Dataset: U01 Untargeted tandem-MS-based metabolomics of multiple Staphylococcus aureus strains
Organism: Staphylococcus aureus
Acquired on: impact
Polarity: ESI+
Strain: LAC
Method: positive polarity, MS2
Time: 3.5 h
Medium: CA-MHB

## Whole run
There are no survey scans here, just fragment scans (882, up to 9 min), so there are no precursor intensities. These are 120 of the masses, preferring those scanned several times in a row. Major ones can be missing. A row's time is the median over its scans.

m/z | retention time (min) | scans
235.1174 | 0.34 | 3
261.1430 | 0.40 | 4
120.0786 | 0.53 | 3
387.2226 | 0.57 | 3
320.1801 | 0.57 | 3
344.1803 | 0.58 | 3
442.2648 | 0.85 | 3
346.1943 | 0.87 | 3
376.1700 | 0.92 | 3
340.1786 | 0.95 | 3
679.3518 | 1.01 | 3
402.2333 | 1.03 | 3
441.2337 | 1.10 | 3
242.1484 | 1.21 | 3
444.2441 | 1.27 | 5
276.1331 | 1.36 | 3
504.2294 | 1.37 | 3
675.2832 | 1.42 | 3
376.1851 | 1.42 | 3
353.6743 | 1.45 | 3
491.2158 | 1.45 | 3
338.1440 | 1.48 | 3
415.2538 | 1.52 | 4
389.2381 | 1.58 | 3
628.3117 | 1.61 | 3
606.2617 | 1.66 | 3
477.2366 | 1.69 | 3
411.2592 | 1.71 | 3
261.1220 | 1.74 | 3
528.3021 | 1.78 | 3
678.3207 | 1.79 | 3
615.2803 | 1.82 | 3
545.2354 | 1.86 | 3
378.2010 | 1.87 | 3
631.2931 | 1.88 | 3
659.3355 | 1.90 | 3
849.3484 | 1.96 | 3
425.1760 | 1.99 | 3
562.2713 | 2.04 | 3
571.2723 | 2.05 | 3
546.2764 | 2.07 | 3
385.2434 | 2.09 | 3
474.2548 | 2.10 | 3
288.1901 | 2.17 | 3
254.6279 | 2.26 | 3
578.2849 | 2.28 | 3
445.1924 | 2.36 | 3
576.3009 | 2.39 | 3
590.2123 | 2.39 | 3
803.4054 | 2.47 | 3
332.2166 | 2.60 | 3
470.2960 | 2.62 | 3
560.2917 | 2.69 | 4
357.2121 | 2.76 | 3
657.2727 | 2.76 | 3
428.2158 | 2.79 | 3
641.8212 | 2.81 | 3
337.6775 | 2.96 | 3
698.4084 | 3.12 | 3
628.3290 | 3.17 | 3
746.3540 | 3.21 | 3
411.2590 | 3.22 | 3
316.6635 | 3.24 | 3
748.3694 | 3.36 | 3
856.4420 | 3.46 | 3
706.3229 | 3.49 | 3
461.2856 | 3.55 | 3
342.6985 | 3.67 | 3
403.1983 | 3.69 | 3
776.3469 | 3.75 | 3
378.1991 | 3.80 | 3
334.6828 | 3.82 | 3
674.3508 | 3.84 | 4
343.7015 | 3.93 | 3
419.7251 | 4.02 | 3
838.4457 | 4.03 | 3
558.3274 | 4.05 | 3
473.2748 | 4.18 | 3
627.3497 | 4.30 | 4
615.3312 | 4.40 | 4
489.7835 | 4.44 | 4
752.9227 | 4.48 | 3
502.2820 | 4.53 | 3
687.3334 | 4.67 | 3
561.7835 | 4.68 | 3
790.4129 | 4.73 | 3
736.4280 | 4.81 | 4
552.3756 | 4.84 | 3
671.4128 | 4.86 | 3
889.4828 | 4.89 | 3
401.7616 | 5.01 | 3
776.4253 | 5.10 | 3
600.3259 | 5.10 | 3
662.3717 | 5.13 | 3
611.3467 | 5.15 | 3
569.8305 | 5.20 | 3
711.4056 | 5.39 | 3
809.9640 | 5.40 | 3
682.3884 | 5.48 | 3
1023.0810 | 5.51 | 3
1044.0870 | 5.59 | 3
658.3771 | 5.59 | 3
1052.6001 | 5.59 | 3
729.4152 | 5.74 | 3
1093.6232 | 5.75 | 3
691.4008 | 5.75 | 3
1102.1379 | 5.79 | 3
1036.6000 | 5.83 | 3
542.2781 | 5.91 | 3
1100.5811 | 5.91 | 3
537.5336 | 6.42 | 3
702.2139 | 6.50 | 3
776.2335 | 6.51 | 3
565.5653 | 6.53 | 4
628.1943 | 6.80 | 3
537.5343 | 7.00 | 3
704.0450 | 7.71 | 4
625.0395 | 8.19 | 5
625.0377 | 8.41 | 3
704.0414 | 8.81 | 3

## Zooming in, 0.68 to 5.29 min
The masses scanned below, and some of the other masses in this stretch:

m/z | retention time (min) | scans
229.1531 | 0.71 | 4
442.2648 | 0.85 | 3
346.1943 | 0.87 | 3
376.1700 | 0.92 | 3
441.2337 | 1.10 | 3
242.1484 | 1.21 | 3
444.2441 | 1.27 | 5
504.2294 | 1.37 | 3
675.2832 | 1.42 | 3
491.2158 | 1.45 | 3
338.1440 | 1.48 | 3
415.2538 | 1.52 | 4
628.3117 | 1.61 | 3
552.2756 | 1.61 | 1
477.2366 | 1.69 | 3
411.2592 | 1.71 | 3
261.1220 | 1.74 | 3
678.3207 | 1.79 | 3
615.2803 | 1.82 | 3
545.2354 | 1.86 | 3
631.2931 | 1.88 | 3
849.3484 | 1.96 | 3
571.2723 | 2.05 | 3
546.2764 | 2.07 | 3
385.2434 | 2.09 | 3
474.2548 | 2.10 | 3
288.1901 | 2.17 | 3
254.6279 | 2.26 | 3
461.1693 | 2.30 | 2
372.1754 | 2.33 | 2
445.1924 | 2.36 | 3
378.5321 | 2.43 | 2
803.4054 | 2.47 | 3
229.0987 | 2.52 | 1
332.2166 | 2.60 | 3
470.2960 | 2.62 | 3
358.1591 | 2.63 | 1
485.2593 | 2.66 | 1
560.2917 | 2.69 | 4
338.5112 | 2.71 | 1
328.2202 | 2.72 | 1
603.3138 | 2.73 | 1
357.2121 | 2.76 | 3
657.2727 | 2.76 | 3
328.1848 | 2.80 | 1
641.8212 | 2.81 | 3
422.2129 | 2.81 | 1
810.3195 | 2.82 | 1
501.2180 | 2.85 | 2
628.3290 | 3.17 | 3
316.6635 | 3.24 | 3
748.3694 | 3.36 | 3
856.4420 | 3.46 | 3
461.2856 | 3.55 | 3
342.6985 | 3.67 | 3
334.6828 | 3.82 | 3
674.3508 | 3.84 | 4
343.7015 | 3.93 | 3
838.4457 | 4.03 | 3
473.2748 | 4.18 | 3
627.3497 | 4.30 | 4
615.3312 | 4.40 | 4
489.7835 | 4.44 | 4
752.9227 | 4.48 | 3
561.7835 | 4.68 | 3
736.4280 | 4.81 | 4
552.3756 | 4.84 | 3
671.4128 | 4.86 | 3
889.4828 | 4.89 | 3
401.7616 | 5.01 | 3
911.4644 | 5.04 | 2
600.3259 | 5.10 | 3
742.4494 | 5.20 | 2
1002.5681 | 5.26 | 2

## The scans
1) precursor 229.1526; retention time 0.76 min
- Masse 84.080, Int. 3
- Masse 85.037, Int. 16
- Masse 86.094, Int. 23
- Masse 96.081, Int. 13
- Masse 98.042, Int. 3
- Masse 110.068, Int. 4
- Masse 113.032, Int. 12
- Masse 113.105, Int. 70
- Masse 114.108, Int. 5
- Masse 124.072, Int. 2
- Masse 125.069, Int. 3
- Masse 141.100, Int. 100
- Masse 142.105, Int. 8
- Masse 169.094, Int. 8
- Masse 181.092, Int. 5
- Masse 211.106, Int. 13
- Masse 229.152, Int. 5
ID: Tentative composition C11H21N2O3+. This scan alone may not settle the call. Much of the strong signal is not assigned to this ion.

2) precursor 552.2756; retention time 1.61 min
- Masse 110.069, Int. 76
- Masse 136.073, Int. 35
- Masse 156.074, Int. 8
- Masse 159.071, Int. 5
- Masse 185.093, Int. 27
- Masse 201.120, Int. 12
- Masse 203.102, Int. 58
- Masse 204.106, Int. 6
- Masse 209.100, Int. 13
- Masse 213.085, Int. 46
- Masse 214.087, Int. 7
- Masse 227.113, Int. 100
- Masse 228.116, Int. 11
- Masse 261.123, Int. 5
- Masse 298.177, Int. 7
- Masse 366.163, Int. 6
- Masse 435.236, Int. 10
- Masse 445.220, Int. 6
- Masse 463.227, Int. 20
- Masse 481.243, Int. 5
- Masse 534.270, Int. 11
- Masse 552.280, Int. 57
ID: Likely formula C24H37N7O8 ([M+H]+, ion C24H38N7O8+). Estimated probability 0.75.
Fragment ions:
- 552.280 C24H38N7O8+ precursor
- 463.227 C21H31N6O6+
- 445.220 C21H29N6O5+
- 261.123 C14H17N2O3+
- 209.100 C8H17O6+
- 185.093 C8H13N2O3+

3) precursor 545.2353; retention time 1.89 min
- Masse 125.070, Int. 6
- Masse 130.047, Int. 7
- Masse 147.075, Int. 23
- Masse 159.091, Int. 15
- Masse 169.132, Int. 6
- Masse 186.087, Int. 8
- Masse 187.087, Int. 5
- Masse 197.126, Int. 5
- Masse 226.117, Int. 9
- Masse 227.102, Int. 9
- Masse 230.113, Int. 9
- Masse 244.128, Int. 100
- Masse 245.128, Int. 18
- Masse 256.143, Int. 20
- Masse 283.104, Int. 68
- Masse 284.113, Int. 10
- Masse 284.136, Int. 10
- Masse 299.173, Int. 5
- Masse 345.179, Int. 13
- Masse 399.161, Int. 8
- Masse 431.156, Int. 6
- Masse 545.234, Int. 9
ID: Likely formula C25H32N6O8 ([M+H]+, ion C25H33N6O8+). Estimated probability 0.82.
Possible structures for C25H32N6O8 [M+H]+ (probability):
- 15% NC(=O)CCC(NC(=O)C(CC(=O)O)NC(=O)C(Cc1c[nH]c2ccccc12)NC(=O)C1CCCN1)C(=O)O (in silico)
- 85% none of these
Fragment ions:
- 545.234 C25H33N6O8+ precursor
- 431.156 C20H23N4O7+
- 399.161 C15H23N6O7+
- 299.173 C18H23N2O2+
- 256.143 C15H18N3O+
- 244.128 C10H18N3O4+
- 230.113 C9H16N3O4+
- 226.117 C10H16N3O3+
- 187.087 C11H11N2O+
- 186.087 C7H12N3O3+
- 169.132 C9H17N2O+
- 159.091 C10H11N2+
- 147.075 C5H11N2O3+
- 125.070 C6H9N2O+

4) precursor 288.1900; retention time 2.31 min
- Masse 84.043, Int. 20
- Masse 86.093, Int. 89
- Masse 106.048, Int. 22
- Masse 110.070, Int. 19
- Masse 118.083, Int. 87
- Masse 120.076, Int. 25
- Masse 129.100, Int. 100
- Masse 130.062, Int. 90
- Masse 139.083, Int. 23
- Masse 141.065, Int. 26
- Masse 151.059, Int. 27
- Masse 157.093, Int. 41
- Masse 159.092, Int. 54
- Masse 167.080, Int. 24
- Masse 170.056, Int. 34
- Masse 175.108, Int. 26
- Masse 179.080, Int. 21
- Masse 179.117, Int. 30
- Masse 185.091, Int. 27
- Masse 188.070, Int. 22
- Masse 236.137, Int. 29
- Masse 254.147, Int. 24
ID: Likely formula C13H25N3O4 ([M+H]+, ion C13H26N3O4+). This scan alone may not settle the call. Estimated probability 0.83.
Possible structures for C13H25N3O4 [M+H]+ (probability):
- 16% Leu-Gly-Val, CC(C)CC(N)C(=O)NCC(=O)NC(C(=O)O)C(C)C
- 6% Ile-Gly-Val, CCC(C)C(N)C(=O)NCC(=O)NC(C(=O)O)C(C)C
- 6% Gly-Ile-Val, CCC(C)C(NC(=O)CN)C(=O)NC(C(=O)O)C(C)C
- 4% Gly-Leu-Val, CC(C)CC(NC(=O)CN)C(=O)NC(C(=O)O)C(C)C
- 68% none of these
Fragment ions:
- 254.147 C12H20N3O3+
- 236.137 C12H18N3O2+
- 185.091 C8H13N2O3+
- 179.117 C10H15N2O+
- 175.108 C7H15N2O3+
- 159.092 C10H11N2+
- 141.065 C6H9N2O2+
- 120.076 C3H10N3O2+
- 110.070 C5H8N3+
- 106.048 C3H8NO3+
- 84.043 C4H6NO+

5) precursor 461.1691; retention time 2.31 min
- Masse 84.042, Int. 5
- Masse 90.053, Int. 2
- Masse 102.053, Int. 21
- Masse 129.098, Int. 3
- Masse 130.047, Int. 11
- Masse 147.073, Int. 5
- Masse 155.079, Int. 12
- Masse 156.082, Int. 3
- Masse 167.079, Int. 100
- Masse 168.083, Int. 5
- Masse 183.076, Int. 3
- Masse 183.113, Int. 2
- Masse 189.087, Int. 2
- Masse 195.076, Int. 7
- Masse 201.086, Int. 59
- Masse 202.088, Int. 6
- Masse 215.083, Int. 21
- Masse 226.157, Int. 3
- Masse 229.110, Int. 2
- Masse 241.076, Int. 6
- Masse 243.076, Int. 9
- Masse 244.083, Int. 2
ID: Tentative composition C18H29N4O8S+. Estimated probability 0.85.
Fragment ions:
- 201.086 C8H13N2O4+
- 195.076 C9H11N2O3+
- 167.079 C8H11N2O2+

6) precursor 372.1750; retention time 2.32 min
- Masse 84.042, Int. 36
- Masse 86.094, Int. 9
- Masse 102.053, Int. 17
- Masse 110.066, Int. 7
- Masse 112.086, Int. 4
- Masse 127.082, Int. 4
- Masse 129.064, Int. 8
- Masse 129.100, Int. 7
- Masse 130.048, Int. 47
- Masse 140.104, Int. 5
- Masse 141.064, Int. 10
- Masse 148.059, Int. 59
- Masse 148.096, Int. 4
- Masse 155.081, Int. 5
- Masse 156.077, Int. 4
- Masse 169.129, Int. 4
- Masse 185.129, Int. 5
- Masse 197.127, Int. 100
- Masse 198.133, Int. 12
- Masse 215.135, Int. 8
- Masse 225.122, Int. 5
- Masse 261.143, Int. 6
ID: Likely formula C16H25N3O7 ([M+H]+, ion C16H26N3O7+). Estimated probability 0.88.
Possible structures (probability):
- 15% CC(C)CC(NC(=O)C1CCC(=O)N1)C(=O)NC(CCC(=O)O)C(=O)O as [M+H]+ (in silico)
- 10% Glu-Leu-Glu, CC(C)CC(NC(=O)C(N)CCC(=O)O)C(=O)NC(CCC(=O)O)C(=O)O as [M+H-H2O]+
- 75% none of these
Fragment ions:
- 261.143 C11H21N2O5+
- 225.122 C11H17N2O3+
- 197.127 C10H17N2O2+
- 185.129 C9H17N2O2+
- 155.081 C7H11N2O2+
- 148.059 C5H10NO4+
- 141.064 C6H9N2O2+
- 130.048 C5H8NO3+
- 129.100 C6H13N2O+
- 129.064 C5H9N2O2+

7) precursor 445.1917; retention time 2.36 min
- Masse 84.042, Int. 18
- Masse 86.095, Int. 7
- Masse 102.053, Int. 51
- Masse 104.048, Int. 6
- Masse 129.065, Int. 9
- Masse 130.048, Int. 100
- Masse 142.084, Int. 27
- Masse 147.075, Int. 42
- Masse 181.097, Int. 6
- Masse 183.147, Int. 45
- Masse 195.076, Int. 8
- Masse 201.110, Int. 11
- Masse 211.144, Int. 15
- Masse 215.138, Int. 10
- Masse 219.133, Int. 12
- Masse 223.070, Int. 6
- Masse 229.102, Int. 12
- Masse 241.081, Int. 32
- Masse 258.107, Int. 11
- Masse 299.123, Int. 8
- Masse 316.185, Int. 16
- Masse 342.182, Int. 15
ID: Low-mass fragments fit 147.075 C5H11N2O3+, 86.095 C5H12N+.

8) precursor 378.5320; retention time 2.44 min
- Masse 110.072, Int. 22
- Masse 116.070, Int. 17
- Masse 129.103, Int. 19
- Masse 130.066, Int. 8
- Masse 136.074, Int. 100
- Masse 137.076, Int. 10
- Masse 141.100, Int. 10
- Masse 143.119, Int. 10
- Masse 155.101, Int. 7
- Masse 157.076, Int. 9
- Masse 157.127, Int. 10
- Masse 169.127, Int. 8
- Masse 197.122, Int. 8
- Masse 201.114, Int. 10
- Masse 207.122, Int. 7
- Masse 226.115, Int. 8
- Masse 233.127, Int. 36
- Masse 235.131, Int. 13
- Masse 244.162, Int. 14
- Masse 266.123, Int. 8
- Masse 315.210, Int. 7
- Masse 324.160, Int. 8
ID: Low-mass fragments fit 130.066 C9H8N+, 116.070 C5H10NO2+.

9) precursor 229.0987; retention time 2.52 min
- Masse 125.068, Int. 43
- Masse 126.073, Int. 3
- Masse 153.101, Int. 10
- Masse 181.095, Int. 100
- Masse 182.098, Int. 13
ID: Tentatively cyclo(methionylpropyl), CSCCC1NC(=O)C2CCCN2C1=O or a related isomer (C10H16N2O2S, [M+H]+). Estimated probability 0.60.
Fragment ions:
- 181.095 C9H13N2O2+
- 153.101 C8H13N2O+

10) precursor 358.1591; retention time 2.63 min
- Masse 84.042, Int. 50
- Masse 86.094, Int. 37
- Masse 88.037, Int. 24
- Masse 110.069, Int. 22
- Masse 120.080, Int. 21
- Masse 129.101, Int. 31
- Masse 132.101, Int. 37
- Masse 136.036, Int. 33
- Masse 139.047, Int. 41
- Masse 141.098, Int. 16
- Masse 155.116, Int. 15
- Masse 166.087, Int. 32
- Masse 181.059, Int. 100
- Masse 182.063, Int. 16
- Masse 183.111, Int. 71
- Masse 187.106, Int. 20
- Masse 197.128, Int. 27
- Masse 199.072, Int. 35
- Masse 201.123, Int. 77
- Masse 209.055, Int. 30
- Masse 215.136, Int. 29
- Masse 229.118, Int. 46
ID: Tentative composition C15H24N3O7+. This scan alone may not settle the call. Estimated probability 0.72.
Fragment ions:
- 229.118 C10H17N2O4+
- 215.136 C10H19N2O3+
- 209.055 C9H9N2O4+
- 201.123 C9H17N2O3+
- 199.072 C8H11N2O4+
- 197.128 C10H17N2O2+
- 187.106 C8H15N2O3+
- 183.111 C9H15N2O2+
- 181.059 C8H9N2O3+
- 166.087 C9H12NO2+
- 155.116 C8H15N2O+
- 132.101 C6H14NO2+
- 129.101 C6H13N2O+
- 120.080 C8H10N+

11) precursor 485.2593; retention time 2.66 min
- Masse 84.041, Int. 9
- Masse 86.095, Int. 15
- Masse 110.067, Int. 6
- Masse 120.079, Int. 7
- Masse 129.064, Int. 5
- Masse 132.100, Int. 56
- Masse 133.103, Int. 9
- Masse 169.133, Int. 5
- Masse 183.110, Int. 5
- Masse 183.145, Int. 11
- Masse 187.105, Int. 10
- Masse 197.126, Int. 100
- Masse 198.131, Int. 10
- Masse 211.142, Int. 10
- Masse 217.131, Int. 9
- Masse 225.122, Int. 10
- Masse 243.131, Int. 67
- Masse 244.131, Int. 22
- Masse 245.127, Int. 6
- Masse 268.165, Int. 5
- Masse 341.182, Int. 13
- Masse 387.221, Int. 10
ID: Composition C22H37N4O8+; not identified further. This scan alone may not settle the call. Estimated probability 0.96.
Fragment ions:
- 387.221 C17H31N4O6+
- 268.165 C13H22N3O3+
- 245.127 C14H17N2O2+
- 244.131 C15H18NO2+
- 243.131 C11H19N2O4+
- 225.122 C11H17N2O3+
- 217.131 C13H17N2O+
- 211.142 C11H19N2O2+
- 197.126 C10H17N2O2+
- 187.105 C8H15N2O3+
- 169.133 C9H17N2O+
- 129.064 C5H9N2O2+
- 120.079 C8H10N+
- 86.095 C5H12N+

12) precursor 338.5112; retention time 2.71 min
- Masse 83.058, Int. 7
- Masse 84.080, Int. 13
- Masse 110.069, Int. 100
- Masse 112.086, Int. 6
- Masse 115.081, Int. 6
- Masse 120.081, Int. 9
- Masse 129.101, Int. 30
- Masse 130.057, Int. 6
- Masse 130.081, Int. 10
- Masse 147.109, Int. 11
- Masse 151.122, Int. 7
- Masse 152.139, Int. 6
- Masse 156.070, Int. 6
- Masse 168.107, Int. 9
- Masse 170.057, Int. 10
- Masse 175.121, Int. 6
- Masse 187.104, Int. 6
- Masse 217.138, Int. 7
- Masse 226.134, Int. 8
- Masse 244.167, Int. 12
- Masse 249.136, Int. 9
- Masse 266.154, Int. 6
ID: Low-mass fragments fit 120.081 C8H10N+, 84.080 C5H10N+.

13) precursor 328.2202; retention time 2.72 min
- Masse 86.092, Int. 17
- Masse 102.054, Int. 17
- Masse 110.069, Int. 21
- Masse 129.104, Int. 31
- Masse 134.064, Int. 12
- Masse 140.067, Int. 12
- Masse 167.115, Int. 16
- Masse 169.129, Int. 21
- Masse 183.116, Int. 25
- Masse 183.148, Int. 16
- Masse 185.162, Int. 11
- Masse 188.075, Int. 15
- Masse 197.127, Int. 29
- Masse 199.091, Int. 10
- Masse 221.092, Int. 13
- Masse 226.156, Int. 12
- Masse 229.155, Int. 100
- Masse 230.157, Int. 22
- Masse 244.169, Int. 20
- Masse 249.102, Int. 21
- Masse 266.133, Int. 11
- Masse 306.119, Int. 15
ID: Composition C16H30N3O4+; not identified further. This scan alone may not settle the call.

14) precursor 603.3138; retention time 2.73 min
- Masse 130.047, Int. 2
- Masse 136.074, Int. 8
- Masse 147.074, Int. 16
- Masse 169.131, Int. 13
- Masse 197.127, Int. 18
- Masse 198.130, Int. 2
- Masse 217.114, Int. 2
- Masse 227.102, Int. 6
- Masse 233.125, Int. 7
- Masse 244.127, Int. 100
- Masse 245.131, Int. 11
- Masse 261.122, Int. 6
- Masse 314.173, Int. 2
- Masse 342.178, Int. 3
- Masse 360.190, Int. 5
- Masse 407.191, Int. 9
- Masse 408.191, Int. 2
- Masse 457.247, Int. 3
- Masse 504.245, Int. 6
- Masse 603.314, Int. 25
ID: [M+H]+ of C29H42N6O8; probably CC(C)C(N)C(=O)N1CCCC1C(=O)NC(Cc1ccc(O)cc1)C(=O)N1CCCC1C(=O)NC(CCC(N)=O)C(=O)O or a near isomer. Estimated probability 0.78. Class: Polypeptides.
Fragment ions:
- 603.314 C29H43N6O8+ precursor
- 504.245 C24H34N5O7+
- 360.190 C19H26N3O4+
- 261.122 C14H17N2O3+
- 244.127 C10H18N3O4+
- 197.127 C10H17N2O2+

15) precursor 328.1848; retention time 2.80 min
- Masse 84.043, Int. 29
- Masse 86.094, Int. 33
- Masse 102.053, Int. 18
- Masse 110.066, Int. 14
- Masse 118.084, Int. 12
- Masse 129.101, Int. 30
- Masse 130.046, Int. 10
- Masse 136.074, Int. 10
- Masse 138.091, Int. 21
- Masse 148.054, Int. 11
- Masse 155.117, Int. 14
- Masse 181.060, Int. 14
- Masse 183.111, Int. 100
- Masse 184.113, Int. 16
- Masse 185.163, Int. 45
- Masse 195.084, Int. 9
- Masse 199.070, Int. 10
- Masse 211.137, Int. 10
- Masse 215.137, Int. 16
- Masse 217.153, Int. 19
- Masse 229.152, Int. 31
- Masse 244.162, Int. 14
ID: Tentative composition C15H26N3O5+. Estimated probability 0.80.
Fragment ions:
- 244.162 C11H22N3O3+
- 229.152 C11H21N2O3+
- 217.153 C10H21N2O3+
- 215.137 C10H19N2O3+
- 199.070 C8H11N2O4+
- 185.163 C10H21N2O+
- 183.111 C9H15N2O2+
- 181.060 C8H9N2O3+
- 155.117 C8H15N2O+
- 138.091 C8H12NO+
- 136.074 C8H10NO+
- 129.101 C6H13N2O+
- 84.043 C4H6NO+

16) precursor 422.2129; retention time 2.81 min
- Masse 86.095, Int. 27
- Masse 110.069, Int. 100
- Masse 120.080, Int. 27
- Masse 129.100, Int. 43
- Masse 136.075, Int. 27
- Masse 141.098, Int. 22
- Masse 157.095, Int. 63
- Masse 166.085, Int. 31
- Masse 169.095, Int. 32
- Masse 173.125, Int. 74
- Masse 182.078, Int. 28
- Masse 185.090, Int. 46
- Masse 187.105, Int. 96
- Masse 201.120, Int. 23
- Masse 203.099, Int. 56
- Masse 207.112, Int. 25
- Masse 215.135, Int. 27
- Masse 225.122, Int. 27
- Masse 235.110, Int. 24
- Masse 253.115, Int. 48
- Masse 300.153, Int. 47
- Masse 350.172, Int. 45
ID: Low-mass fragments fit 120.080 C8H10N+, 86.095 C5H12N+. Possible markers: 120.080 (phenylalanine immonium), 86.095 (leucine or isoleucine immonium).

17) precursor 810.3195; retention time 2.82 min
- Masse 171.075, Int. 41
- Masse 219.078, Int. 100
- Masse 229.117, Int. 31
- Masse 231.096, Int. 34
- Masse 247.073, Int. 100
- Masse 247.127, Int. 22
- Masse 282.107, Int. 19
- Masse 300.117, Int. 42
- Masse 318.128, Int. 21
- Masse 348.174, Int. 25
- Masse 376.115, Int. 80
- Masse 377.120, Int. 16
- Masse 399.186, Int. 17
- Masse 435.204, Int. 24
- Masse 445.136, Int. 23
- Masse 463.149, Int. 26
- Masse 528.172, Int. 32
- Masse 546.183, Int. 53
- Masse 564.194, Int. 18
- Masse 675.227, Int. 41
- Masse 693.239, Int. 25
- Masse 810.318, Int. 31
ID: Not annotated.

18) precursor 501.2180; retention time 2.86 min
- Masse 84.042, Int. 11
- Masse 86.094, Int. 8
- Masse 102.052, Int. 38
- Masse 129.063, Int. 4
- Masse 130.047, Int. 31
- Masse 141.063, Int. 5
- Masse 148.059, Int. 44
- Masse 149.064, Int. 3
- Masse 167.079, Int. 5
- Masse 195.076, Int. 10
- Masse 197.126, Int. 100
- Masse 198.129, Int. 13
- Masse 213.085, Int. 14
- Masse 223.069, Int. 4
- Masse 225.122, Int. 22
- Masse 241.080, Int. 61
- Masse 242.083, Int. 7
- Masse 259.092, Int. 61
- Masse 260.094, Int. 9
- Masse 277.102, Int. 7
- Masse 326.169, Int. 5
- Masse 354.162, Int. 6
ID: Likely formula C21H32N4O10 ([M+H]+, ion C21H33N4O10+). Estimated probability 0.89. Class: Polypeptides.
Possible structures for C21H32N4O10 [M+H]+ (probability):
- 8% CC(C)CC(NC(=O)C1CCC(=O)N1)C(=O)NC(CCC(=O)O)C(=O)NC(CCC(=O)O)C(=O)O (in silico)
- 7% CCC(C)C(NC(=O)C1CCC(=O)N1)C(=O)NC(CCC(=O)O)C(=O)NC(CCC(=O)O)C(=O)O (in silico)
- 85% none of these
Fragment ions:
- 326.169 C15H24N3O5+
- 277.102 C10H17N2O7+
- 259.092 C10H15N2O6+
- 241.080 C10H13N2O5+
- 225.122 C11H17N2O3+
- 213.085 C9H13N2O4+
- 197.126 C10H17N2O2+
- 195.076 C9H11N2O3+

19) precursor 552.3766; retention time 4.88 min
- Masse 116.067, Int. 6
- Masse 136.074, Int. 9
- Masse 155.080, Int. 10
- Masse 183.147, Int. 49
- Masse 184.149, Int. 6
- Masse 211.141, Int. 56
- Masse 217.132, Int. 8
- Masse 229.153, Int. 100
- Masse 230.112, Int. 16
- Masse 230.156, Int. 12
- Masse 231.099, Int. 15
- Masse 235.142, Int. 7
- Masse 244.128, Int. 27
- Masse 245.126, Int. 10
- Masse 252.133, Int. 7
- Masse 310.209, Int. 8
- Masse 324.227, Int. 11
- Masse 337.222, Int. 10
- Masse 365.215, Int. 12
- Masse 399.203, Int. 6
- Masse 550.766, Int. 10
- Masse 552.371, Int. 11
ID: Likely formula C28H49N5O6 ([M+H]+, ion C28H50N5O6+). Estimated probability 0.87.
Possible structures for C28H49N5O6 [M+H]+ (probability):
- 16% CCC(C)C(N)C(=O)N1CCCC1C(=O)NC(C(=O)N1CCCC1C(=O)NC(C(=O)O)C(C)CC)C(C)CC (in silico)
- 5% CC(C)CC(N)C(=O)N1CCCC1C(=O)NC(CC(C)C)C(=O)N1CCCC1C(=O)NC(CC(C)C)C(=O)O
- 79% none of these
Fragment ions:
- 552.371 C28H50N5O6+ precursor
- 365.215 C18H29N4O4+
- 337.222 C17H29N4O3+
- 324.227 C17H30N3O3+
- 252.133 C12H18N3O3+
- 244.128 C10H18N3O4+
- 235.142 C13H19N2O2+
- 230.112 C9H16N3O4+
- 229.153 C11H21N2O3+
- 217.132 C13H17N2O+

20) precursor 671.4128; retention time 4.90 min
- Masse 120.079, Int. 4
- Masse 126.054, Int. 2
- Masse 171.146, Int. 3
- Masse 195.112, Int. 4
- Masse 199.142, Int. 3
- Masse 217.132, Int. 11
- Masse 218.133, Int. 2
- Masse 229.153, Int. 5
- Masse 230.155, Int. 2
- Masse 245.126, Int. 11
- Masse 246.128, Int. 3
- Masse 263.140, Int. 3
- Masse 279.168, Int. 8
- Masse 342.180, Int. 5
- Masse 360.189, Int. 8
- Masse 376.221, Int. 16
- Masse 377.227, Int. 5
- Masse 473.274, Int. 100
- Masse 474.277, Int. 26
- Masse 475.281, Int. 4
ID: Tentatively CC(C)CC(NC(=O)C(Cc1ccccc1)NC(=O)C1CCCN1C(=O)C1CCCN1C(=O)C(NC(=O)C(N)C(C)C)C(C)C)C(=O)O or a related isomer (C35H54N6O7, [M+H]+). Estimated probability 0.58.
Fragment ions:
- 473.274 C25H37N4O5+
- 376.221 C20H30N3O4+
- 342.180 C19H24N3O3+
- 279.168 C15H23N2O3+
- 245.126 C14H17N2O2+
- 229.153 C11H21N2O3+
- 217.132 C13H17N2O+
- 195.112 C10H15N2O2+
- 120.079 C8H10N+

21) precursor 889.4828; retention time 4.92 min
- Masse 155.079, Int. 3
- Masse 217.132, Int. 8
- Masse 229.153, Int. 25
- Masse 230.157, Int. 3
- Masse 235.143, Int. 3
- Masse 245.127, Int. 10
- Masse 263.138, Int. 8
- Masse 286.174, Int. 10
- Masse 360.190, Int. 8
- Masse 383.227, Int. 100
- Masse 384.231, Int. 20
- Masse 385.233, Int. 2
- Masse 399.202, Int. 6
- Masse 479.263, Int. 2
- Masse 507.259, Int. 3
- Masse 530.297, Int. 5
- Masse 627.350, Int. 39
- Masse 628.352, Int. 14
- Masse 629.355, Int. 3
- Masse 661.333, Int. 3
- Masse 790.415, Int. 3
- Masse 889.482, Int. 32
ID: Tentatively CCC(C)C(NC(=O)C1CCCN1C(=O)CNC(=O)C1CCCN1C(=O)C(Cc1ccccc1)NC(=O)C1CCCN1C(=O)C(Cc1ccc(O)cc1)NC(=O)C(N)C(C)C)C(=O)O or a related isomer (C46H64N8O10, [M+H]+). Estimated probability 0.51.
Possible structures for C46H64N8O10 [M+H]+ (probability):
- 38% CCC(C)C(NC(=O)C1CCCN1C(=O)CNC(=O)C1CCCN1C(=O)C(Cc1ccccc1)NC(=O)C1CCCN1C(=O)C(Cc1ccc(O)cc1)NC(=O)C(N)C(C)C)C(=O)O
- 62% none of these
Fragment ions:
- 889.482 C46H65N8O10+ precursor
- 263.138 C14H19N2O3+
- 245.127 C14H17N2O2+
- 229.153 C11H21N2O3+
- 217.132 C13H17N2O+

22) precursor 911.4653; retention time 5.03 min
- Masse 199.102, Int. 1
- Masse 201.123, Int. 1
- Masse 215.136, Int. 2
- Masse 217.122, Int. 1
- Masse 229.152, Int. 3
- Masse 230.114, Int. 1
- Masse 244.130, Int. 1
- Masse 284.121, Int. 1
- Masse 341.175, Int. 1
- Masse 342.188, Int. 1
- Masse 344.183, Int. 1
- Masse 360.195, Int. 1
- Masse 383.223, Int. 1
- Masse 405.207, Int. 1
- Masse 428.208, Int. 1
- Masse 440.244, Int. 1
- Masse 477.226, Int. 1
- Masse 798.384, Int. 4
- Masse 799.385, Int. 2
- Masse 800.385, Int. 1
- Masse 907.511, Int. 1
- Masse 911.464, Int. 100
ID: Likely formula C46H64N8O10 ([M+Na]+, ion C46H64N8NaO10+). Another ion of the same compound would help confirm this. Estimated probability 0.90.
Fragment ions:
- 911.464 C46H64N8NaO10+ precursor
- 217.122 C14H17O2+

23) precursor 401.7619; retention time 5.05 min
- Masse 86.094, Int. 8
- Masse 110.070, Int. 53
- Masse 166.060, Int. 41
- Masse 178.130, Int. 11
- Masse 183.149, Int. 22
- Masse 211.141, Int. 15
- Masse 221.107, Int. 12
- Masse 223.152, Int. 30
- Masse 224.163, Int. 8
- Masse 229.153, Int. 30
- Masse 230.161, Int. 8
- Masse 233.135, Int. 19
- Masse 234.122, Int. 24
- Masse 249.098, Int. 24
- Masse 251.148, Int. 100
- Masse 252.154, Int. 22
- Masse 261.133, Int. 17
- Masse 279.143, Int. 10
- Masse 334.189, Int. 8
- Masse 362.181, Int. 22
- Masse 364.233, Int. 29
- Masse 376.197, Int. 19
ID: Not annotated.

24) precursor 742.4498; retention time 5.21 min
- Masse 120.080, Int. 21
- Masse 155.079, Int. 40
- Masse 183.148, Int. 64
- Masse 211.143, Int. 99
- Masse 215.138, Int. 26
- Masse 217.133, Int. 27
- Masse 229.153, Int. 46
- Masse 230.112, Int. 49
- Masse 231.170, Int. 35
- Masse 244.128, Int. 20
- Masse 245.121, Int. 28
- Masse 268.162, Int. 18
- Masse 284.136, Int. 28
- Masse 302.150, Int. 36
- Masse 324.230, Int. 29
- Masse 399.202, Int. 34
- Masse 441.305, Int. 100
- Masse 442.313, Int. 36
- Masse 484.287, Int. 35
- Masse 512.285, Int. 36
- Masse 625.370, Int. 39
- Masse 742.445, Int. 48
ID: Tentatively CCC(C)C(NC(=O)C(NC(=O)C1CCCN1C(=O)C(Cc1ccccc1)NC(=O)C1CCCN1C(=O)CN)C(C)CC)C(=O)NC(C(=O)O)C(C)C or a related isomer (C38H59N7O8, [M+H]+). Estimated probability 0.52.
Possible structures for C38H59N7O8 [M+H]+ (probability):
- 42% CCC(C)C(NC(=O)C(NC(=O)C1CCCN1C(=O)C(Cc1ccccc1)NC(=O)C1CCCN1C(=O)CN)C(C)CC)C(=O)NC(C(=O)O)C(C)C
- 12% CCC(C)C(NC(=O)C1CCCN1C(=O)C(Cc1ccccc1)NC(=O)C1CCCN1C(=O)CN)C(=O)NC(CC(C)C)C(=O)NC(C(=O)O)C(C)C
- 46% none of these
Fragment ions:
- 742.445 C38H60N7O8+ precursor
- 512.285 C27H38N5O5+
- 324.230 C22H30NO+
- 231.170 C11H23N2O3+
- 229.153 C11H21N2O3+
- 217.133 C13H17N2O+
- 215.138 C10H19N2O3+
- 211.143 C11H19N2O2+
- 183.148 C10H19N2O+
- 120.080 C8H10N+

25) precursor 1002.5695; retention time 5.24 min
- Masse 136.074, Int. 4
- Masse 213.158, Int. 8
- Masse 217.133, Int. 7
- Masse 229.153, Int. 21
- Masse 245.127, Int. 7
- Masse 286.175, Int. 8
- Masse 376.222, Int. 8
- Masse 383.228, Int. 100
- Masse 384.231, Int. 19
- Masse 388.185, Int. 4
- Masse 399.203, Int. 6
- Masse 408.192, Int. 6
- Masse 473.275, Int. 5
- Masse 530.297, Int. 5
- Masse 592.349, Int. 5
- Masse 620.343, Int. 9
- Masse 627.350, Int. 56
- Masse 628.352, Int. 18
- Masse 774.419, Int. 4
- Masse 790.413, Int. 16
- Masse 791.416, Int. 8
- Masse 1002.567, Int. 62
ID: Likely formula C52H75N9O11 ([M+H]+, ion C52H76N9O11+). Estimated probability 0.88.
Fragment ions:
- 1002.567 C52H76N9O11+ precursor
- 245.127 C14H17N2O2+
- 229.153 C11H21N2O3+
- 217.133 C13H17N2O+
- 213.158 C11H21N2O2+

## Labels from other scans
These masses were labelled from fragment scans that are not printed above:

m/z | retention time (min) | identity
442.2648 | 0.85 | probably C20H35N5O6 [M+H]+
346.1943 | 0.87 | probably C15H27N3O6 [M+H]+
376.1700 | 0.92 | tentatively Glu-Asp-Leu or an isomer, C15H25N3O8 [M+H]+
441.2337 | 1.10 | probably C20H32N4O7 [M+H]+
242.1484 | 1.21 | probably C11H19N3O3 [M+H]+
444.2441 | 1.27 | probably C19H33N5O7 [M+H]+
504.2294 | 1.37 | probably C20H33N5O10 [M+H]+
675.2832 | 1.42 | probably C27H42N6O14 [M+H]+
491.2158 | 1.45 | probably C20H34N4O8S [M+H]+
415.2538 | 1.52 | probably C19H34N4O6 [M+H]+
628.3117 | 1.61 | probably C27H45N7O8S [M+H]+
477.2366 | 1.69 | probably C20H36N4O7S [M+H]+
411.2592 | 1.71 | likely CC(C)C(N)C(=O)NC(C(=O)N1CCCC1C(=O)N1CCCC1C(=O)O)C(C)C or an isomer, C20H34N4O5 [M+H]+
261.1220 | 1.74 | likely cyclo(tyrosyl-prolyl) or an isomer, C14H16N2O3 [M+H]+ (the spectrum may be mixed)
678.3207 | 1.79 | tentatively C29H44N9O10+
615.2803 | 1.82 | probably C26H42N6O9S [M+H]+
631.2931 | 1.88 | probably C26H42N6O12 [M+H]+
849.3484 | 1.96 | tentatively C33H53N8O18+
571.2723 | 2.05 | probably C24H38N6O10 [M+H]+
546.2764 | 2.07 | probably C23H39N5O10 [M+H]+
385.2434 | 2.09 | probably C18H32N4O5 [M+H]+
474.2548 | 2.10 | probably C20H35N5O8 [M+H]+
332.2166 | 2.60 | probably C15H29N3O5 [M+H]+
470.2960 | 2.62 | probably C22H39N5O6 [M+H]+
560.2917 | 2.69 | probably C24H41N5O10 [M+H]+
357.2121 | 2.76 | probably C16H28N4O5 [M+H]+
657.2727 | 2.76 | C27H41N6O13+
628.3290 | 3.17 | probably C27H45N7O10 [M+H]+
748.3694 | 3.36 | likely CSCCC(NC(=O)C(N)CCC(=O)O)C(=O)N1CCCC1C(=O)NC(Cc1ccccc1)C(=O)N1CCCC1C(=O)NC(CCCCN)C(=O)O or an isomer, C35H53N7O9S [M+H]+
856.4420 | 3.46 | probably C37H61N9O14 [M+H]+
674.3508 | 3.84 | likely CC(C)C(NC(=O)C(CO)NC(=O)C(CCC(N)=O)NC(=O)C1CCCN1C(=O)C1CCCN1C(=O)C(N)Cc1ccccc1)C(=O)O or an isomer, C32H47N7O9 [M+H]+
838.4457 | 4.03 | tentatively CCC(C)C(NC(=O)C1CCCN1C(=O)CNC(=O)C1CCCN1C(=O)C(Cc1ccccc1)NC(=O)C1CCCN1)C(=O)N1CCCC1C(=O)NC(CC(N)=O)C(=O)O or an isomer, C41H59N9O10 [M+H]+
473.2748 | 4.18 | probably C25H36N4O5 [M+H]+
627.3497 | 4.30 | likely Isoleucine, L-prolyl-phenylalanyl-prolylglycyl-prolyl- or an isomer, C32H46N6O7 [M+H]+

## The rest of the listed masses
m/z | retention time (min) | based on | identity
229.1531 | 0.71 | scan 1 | tentatively C11H21N2O3+ (the spectrum may be mixed)
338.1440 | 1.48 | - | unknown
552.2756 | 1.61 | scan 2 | probably C24H37N7O8 [M+H]+
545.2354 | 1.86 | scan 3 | probably C25H32N6O8 [M+H]+
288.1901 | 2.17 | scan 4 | probably C13H25N3O4 [M+H]+
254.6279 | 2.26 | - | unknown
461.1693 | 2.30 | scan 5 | tentatively C18H29N4O8S+
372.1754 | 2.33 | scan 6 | probably C16H25N3O7 [M+H]+
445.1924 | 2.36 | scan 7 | unknown
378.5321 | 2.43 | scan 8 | unknown
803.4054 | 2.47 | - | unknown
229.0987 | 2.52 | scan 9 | tentatively cyclo(methionylpropyl) or an isomer, C10H16N2O2S [M+H]+
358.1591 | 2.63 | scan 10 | tentatively C15H24N3O7+
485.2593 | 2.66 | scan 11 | probably C22H37N4O8+
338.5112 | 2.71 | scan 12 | unknown
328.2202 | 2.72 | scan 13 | probably C16H30N3O4+
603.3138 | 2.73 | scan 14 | likely CC(C)C(N)C(=O)N1CCCC1C(=O)NC(Cc1ccc(O)cc1)C(=O)N1CCCC1C(=O)NC(CCC(N)=O)C(=O)O or an isomer, C29H42N6O8 [M+H]+
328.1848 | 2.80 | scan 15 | tentatively C15H26N3O5+
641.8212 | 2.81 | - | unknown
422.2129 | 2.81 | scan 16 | unknown
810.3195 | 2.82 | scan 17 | unknown
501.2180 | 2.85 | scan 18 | probably C21H32N4O10 [M+H]+
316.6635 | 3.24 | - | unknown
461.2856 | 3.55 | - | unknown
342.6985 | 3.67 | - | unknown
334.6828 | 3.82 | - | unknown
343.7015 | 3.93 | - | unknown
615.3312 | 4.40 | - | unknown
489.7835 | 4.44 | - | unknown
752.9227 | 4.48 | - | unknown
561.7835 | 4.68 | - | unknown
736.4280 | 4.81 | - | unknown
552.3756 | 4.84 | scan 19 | probably C28H49N5O6 [M+H]+
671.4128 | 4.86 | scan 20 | tentatively CC(C)CC(NC(=O)C(Cc1ccccc1)NC(=O)C1CCCN1C(=O)C1CCCN1C(=O)C(NC(=O)C(N)C(C)C)C(C)C)C(=O)O or an isomer, C35H54N6O7 [M+H]+
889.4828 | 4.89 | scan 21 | tentatively CCC(C)C(NC(=O)C1CCCN1C(=O)CNC(=O)C1CCCN1C(=O)C(Cc1ccccc1)NC(=O)C1CCCN1C(=O)C(Cc1ccc(O)cc1)NC(=O)C(N)C(C)C)C(=O)O or an isomer, C46H64N8O10 [M+H]+
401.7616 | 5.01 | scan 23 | unknown
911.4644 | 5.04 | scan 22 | probably C46H64N8O10 [M+Na]+
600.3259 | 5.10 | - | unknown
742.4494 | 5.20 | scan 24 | tentatively CCC(C)C(NC(=O)C(NC(=O)C1CCCN1C(=O)C(Cc1ccccc1)NC(=O)C1CCCN1C(=O)CN)C(C)CC)C(=O)NC(C(=O)O)C(C)C or an isomer, C38H59N7O8 [M+H]+
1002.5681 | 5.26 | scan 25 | probably C52H75N9O11 [M+H]+